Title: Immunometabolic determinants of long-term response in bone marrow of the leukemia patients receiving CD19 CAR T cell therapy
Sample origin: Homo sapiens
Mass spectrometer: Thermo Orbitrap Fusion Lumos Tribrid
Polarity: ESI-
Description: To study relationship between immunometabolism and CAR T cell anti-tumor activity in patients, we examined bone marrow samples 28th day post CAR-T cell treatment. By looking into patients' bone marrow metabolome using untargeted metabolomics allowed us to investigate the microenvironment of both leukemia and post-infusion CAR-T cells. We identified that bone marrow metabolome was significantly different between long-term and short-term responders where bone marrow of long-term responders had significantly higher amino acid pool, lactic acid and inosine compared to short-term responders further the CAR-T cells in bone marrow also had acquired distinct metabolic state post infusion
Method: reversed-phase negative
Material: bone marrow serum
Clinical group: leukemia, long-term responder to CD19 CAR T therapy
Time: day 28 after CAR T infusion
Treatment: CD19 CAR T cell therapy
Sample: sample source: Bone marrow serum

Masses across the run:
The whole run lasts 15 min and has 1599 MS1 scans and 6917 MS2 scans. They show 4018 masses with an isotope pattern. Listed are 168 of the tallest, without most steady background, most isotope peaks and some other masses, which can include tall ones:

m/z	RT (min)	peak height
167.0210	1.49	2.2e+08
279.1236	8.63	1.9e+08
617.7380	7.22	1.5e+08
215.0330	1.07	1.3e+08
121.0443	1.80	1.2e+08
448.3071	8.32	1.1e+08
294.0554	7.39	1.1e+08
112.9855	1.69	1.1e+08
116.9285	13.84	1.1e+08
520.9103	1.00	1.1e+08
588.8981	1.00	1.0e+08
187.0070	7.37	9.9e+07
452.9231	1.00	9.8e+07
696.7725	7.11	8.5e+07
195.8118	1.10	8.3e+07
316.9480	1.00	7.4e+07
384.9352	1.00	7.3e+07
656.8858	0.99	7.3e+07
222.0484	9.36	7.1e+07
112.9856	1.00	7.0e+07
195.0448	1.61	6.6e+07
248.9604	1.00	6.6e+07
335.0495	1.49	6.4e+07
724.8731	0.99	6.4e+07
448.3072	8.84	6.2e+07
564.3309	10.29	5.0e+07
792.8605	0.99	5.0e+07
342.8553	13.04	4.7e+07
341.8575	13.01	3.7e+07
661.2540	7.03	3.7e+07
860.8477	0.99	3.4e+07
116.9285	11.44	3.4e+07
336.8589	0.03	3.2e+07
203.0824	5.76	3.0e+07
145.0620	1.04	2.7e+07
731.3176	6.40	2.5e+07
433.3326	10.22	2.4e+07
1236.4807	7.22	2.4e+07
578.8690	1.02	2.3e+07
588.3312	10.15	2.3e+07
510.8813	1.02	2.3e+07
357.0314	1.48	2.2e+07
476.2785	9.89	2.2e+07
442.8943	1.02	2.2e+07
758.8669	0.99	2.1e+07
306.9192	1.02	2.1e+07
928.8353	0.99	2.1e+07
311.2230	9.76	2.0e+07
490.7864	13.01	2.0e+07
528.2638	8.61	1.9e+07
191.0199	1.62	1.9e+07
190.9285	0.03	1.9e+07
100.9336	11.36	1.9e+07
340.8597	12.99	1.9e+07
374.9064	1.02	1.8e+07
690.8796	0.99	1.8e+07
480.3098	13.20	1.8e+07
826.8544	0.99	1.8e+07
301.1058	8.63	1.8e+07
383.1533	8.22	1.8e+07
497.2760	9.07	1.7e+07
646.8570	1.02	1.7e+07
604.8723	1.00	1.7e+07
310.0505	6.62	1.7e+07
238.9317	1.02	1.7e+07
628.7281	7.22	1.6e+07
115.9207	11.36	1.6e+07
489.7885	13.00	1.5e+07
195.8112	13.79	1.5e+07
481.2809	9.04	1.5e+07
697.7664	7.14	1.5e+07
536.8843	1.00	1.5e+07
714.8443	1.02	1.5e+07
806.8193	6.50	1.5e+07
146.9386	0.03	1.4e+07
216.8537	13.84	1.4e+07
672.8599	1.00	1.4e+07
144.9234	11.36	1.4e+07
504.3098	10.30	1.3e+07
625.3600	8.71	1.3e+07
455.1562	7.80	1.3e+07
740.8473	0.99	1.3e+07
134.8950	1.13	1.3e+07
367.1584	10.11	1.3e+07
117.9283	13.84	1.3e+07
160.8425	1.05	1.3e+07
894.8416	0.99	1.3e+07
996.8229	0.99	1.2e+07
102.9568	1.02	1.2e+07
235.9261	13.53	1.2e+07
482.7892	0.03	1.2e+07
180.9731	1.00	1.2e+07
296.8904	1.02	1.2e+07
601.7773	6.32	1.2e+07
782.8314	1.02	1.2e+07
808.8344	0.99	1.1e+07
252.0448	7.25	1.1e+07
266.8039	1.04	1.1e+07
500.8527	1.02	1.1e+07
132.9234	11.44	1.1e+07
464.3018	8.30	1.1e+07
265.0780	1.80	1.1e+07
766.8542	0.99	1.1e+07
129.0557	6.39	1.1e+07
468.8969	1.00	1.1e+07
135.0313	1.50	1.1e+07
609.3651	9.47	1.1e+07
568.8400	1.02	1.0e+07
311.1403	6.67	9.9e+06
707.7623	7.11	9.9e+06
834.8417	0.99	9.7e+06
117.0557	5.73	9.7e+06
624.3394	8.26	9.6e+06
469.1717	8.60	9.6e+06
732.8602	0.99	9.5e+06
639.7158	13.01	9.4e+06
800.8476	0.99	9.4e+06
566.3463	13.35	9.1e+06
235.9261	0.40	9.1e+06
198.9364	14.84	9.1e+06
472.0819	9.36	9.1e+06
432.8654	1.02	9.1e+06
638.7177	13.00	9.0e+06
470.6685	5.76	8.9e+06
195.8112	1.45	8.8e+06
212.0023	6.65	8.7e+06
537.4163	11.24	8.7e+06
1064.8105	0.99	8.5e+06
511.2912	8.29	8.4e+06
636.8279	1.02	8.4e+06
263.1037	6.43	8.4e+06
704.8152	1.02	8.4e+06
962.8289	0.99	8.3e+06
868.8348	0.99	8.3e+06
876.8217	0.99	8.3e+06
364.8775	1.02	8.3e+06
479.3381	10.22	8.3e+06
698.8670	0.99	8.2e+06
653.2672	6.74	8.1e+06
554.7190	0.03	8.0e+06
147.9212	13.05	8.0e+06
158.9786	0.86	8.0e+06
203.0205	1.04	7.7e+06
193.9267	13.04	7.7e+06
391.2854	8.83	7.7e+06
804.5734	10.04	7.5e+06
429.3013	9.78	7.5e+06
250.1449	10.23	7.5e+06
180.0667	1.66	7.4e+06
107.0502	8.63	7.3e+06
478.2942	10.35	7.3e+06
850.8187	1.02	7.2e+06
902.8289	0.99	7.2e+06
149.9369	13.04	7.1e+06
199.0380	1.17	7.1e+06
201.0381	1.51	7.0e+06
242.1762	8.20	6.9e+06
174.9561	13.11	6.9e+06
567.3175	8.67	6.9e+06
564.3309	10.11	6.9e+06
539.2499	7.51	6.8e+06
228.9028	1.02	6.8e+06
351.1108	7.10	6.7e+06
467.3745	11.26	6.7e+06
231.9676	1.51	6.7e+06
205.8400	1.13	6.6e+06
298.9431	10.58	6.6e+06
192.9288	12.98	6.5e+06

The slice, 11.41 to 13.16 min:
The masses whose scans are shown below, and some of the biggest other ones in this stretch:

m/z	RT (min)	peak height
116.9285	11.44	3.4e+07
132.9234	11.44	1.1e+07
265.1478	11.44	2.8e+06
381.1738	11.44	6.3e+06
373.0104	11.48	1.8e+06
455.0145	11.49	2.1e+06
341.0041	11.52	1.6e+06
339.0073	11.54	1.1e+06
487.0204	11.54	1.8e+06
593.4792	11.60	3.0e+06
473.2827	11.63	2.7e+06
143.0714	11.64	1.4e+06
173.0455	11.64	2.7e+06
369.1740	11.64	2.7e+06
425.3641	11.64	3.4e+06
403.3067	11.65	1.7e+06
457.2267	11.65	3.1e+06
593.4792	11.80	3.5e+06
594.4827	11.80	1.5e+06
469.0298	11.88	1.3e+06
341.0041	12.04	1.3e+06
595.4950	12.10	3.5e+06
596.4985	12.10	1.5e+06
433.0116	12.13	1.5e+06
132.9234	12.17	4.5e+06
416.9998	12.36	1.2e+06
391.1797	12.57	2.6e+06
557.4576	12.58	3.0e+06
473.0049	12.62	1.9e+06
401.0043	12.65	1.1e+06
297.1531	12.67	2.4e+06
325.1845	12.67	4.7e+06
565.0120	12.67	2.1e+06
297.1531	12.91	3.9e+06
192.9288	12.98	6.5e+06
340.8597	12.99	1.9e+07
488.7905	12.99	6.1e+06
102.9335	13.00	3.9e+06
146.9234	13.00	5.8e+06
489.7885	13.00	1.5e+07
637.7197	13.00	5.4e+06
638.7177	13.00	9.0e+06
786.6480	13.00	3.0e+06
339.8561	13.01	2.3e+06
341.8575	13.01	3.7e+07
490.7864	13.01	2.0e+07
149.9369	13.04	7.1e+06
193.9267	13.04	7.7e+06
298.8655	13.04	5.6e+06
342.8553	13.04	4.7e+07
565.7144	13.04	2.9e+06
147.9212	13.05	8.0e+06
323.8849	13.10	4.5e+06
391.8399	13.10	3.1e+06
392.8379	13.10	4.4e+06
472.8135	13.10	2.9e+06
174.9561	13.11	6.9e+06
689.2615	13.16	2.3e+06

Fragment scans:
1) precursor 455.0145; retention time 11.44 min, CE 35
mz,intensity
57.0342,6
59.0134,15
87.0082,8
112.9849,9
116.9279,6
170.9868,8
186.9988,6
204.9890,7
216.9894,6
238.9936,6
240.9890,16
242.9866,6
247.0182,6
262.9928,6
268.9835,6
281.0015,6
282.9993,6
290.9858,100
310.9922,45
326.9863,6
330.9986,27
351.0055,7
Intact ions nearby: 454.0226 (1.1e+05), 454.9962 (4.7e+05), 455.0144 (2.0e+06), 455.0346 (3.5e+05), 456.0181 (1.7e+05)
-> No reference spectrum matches. No formula scored well.

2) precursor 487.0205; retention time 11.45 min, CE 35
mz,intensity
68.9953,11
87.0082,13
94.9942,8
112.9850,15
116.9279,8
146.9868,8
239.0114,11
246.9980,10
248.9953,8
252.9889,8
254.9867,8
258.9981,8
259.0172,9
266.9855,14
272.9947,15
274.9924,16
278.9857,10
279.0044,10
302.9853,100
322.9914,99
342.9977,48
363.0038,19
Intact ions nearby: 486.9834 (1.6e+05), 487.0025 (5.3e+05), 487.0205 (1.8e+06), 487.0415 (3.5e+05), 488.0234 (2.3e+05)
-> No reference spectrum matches. No formula scored well.

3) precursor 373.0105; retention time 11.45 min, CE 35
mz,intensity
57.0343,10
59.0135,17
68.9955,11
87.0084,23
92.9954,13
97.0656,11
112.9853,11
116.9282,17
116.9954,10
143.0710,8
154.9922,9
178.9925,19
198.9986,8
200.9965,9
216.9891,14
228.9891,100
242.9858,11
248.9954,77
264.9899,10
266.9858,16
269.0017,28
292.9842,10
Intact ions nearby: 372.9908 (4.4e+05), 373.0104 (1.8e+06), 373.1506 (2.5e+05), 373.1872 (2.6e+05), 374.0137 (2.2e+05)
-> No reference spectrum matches. Formula candidates: C16H9ClF3O5- 0.19.

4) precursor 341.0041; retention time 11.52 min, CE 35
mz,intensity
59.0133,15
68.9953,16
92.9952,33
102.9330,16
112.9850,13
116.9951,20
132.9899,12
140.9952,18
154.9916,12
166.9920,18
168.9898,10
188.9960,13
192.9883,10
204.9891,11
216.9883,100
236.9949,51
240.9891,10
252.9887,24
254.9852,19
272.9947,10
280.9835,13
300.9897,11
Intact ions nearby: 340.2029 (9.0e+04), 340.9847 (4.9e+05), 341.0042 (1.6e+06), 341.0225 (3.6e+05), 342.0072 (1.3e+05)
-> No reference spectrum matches. No formula scored well.

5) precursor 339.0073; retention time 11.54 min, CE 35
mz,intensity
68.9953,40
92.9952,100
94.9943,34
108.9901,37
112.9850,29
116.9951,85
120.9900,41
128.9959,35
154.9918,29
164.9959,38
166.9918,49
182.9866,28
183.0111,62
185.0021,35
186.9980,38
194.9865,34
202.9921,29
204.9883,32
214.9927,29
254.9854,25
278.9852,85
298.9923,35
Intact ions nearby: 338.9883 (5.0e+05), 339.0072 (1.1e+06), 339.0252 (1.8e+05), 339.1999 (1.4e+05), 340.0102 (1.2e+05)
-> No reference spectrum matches. No formula scored well. Mass differences fit C2H4O2 to 278.9852.

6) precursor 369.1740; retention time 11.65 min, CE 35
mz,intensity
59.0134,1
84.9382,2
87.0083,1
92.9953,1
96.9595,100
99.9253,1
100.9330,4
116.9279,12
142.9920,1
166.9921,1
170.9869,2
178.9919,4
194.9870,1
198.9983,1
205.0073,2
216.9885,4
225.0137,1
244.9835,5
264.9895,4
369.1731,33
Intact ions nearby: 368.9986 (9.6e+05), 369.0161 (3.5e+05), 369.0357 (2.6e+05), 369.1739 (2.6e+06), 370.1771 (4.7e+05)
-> [M-H]- of C19H30O5S; a weak lead is epiandrosterone sulfate, CC12CCC3C(CCC4CC(OS(=O)(=O)O)CCC43C)C1CCC2=O or something close to it. Confidence 0.57.
Ranked candidates for C19H30O5S [M-H]-:
  epiandrosterone sulfate, CC12CCC3C(CCC4CC(OS(=O)(=O)O)CCC43C)C1CCC2=O 48%
  4-androsten-3beta,17beta-diol 17-sulfate, CC12CCC(O)C=C1CCC1C2CCC2(C)C(OS(=O)(=O)O)CCC12 7%
  CC12CCCCC1=CCC1C2CCC2(C(O)OS(=O)(=O)O)CCCC12 5%
  not listed 40%

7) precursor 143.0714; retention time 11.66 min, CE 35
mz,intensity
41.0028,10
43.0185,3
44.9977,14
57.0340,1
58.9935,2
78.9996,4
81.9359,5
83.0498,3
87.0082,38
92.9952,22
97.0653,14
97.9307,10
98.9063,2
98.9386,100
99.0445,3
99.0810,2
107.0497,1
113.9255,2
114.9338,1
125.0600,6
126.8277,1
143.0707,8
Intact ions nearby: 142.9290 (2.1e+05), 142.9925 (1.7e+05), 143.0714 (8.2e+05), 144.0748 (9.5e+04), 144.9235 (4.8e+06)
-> The ion is C7H11O3-. Much of the strong signal is not assigned to this ion.

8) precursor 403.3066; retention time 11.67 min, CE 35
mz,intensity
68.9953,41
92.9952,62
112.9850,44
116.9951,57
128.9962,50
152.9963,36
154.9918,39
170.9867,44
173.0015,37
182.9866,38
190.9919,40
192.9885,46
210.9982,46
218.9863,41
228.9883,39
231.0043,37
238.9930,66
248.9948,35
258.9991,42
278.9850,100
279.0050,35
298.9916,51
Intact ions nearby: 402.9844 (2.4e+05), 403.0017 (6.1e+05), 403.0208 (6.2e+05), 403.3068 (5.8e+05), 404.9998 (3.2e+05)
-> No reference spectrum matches. No formula scored well. The spectrum may be mixed.

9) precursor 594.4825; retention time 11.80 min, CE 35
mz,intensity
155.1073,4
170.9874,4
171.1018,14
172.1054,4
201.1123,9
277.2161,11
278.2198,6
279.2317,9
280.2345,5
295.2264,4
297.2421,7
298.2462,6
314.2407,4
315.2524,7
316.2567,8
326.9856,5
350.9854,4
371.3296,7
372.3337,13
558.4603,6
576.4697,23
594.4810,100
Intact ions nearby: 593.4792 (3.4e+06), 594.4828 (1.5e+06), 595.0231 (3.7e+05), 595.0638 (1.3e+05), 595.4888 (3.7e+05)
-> The ion is C36H65O6-. The selected precursor is its M+1 isotope peak.

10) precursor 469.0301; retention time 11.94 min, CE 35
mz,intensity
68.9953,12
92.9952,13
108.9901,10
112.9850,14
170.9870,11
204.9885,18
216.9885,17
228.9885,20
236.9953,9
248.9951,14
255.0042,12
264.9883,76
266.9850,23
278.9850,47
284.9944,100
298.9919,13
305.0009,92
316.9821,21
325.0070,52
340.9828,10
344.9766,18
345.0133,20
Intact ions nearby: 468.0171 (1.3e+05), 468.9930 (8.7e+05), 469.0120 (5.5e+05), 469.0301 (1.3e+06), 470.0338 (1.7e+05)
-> Likely metal adduct ion. Confidence 0.62. The spectrum may be mixed.

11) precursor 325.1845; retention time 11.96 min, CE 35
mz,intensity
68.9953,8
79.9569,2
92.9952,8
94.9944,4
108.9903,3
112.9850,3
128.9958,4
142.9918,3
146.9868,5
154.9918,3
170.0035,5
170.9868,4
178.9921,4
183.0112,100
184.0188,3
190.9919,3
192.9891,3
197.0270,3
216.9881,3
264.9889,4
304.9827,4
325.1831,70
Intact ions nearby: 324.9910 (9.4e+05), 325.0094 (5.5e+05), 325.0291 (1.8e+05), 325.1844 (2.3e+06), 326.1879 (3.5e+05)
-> Ion C18H29O3S-, likely [M-H]- of C18H30O3S; structure open. Confidence 0.91. Likely class: Benzene and substituted derivatives. This scan alone may not settle the call.
Ranked candidates for C18H30O3S [M-H]-:
  Dodecylbenzenesulfonic acid, CCCCCCCCCCCCc1ccc(S(=O)(=O)O)cc1 23%
  4-dodecan-3-ylbenzenesulfonic acid, CCCCCCCCCC(CC)c1ccc(S(=O)(=O)O)cc1 8%
  not listed 69%

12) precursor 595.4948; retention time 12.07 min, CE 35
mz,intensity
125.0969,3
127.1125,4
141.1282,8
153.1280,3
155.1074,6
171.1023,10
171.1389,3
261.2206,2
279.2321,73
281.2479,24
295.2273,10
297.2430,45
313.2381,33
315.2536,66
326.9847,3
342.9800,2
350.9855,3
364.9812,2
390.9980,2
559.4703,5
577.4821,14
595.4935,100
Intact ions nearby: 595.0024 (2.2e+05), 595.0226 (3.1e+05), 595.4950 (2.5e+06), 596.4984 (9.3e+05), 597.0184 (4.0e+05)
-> The ion is C36H67O6-.

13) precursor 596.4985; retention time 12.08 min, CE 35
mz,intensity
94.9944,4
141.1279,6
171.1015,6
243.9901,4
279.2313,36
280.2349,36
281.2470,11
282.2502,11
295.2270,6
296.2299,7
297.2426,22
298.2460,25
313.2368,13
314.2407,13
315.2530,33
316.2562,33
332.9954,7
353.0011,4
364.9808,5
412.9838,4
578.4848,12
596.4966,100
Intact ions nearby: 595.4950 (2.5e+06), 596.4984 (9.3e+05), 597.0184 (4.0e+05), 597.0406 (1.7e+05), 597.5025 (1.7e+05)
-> The ion is C36H67O6-. The selected precursor is its M+1 isotope peak.

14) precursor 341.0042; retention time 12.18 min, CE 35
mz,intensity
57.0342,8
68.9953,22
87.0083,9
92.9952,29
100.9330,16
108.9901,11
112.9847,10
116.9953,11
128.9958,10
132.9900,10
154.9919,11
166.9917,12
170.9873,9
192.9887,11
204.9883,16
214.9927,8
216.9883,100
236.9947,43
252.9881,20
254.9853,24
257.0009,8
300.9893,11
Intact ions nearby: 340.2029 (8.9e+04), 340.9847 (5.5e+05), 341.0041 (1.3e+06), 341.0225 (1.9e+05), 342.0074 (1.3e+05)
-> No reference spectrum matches. No formula scored well.

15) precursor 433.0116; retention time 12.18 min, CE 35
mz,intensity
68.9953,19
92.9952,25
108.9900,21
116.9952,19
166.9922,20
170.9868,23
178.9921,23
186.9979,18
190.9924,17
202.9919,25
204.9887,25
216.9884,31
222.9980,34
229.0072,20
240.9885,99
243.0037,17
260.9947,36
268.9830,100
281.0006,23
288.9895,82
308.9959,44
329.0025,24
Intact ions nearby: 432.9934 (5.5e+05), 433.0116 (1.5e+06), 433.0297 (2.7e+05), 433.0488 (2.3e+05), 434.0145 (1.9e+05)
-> Likely metal adduct ion. Confidence 0.56.

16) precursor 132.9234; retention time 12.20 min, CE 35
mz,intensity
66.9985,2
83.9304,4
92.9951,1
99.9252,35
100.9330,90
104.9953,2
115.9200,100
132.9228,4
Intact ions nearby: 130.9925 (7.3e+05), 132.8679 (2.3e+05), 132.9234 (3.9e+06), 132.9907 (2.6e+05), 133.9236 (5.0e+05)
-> Likely inorganic or metal-containing ion. Confidence 0.80.

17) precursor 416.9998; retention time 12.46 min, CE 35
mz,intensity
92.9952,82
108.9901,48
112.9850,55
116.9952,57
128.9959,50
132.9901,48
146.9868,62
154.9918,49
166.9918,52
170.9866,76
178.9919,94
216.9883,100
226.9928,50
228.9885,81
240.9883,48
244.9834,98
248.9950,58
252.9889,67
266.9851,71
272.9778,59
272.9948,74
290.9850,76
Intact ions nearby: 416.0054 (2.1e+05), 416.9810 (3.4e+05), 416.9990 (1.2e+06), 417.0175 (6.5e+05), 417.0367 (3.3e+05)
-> Likely metal adduct ion. Confidence 0.62. The spectrum may be mixed.

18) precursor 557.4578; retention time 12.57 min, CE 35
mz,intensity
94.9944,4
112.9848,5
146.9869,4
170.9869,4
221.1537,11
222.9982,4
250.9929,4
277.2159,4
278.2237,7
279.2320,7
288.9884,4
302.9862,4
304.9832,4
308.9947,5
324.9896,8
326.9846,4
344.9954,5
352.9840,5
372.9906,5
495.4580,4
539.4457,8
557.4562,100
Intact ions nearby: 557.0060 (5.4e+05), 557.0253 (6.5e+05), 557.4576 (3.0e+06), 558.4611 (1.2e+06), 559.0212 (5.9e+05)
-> The ion is C36H61O4-.

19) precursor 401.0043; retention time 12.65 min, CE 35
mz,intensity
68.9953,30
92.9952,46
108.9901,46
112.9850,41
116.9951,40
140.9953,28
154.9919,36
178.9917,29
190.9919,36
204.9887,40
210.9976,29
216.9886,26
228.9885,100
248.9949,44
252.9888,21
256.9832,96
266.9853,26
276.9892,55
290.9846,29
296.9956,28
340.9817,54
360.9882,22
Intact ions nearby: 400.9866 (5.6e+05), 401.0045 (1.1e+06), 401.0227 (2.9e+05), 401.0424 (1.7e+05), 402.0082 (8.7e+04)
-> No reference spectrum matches. No formula scored well. Mass differences fit C2H4O2 to 340.9817. The spectrum may be mixed.

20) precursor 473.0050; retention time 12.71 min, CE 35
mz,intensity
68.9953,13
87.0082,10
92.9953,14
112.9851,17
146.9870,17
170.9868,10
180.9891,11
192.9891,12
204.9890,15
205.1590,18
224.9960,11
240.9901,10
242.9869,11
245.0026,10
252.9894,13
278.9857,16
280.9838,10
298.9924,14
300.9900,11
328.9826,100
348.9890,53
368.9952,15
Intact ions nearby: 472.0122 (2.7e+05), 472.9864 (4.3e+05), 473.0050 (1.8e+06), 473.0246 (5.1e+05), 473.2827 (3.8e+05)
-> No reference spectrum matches. No formula scored well.

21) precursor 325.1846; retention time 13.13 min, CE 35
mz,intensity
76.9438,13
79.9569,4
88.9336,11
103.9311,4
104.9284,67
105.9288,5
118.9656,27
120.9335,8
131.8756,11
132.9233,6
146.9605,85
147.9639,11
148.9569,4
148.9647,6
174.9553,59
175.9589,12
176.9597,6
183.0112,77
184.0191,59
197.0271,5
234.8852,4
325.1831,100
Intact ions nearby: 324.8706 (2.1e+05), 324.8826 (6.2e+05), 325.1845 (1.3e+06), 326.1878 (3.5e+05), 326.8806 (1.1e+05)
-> Ion C18H29O3S-, likely [M-H]- of C18H30O3S; structure open. Much of the strong signal is not assigned to this ion.

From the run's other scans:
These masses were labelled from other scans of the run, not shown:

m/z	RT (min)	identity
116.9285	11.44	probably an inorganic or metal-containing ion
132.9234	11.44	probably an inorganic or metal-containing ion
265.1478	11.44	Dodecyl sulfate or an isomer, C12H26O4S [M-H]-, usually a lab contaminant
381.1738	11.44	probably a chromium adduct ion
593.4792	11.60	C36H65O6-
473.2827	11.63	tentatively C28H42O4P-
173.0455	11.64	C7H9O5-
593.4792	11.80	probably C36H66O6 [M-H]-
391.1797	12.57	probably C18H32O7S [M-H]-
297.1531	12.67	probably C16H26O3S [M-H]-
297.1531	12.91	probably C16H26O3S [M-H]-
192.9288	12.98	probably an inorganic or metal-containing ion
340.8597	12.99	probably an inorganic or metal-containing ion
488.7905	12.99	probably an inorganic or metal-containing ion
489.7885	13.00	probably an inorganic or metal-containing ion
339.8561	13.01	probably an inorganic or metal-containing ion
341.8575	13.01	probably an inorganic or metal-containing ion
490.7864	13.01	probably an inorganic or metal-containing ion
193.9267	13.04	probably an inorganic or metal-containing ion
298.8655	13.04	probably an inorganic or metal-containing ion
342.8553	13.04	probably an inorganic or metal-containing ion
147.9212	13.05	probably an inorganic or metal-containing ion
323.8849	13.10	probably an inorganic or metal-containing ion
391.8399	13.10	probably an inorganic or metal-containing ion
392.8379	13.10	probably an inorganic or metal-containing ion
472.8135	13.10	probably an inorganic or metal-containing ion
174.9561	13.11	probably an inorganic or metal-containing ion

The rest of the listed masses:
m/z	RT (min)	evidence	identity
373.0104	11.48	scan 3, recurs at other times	no label (perhaps background, or a peak's tail)
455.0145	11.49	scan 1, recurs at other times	no label (perhaps background, or a peak's tail)
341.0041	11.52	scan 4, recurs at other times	no label (perhaps background, or a peak's tail)
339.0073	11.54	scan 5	no label
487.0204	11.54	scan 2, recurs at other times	no label (perhaps background, or a peak's tail)
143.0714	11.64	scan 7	probably C7H11O3- (the spectrum may be mixed)
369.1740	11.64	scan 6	tentatively epiandrosterone sulfate or an isomer, C19H30O5S [M-H]-
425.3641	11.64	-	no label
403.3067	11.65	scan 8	no label
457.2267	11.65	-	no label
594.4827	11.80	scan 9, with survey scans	probably an isotope peak of 593.4792
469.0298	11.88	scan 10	probably a metal adduct ion
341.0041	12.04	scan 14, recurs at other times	no label (perhaps background, or a peak's tail)
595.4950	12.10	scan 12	probably C36H67O6-
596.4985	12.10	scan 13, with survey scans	probably an isotope peak of 595.4950
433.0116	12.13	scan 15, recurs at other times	probably a metal adduct ion (perhaps background, or a peak's tail)
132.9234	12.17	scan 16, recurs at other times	probably an inorganic or metal-containing ion (perhaps background, or a peak's tail)
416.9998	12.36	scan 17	probably a metal adduct ion
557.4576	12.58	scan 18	probably C36H61O4-
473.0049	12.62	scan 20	no label
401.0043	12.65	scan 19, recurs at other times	no label (perhaps background, or a peak's tail)
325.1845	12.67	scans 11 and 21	probably C18H30O3S [M-H]-
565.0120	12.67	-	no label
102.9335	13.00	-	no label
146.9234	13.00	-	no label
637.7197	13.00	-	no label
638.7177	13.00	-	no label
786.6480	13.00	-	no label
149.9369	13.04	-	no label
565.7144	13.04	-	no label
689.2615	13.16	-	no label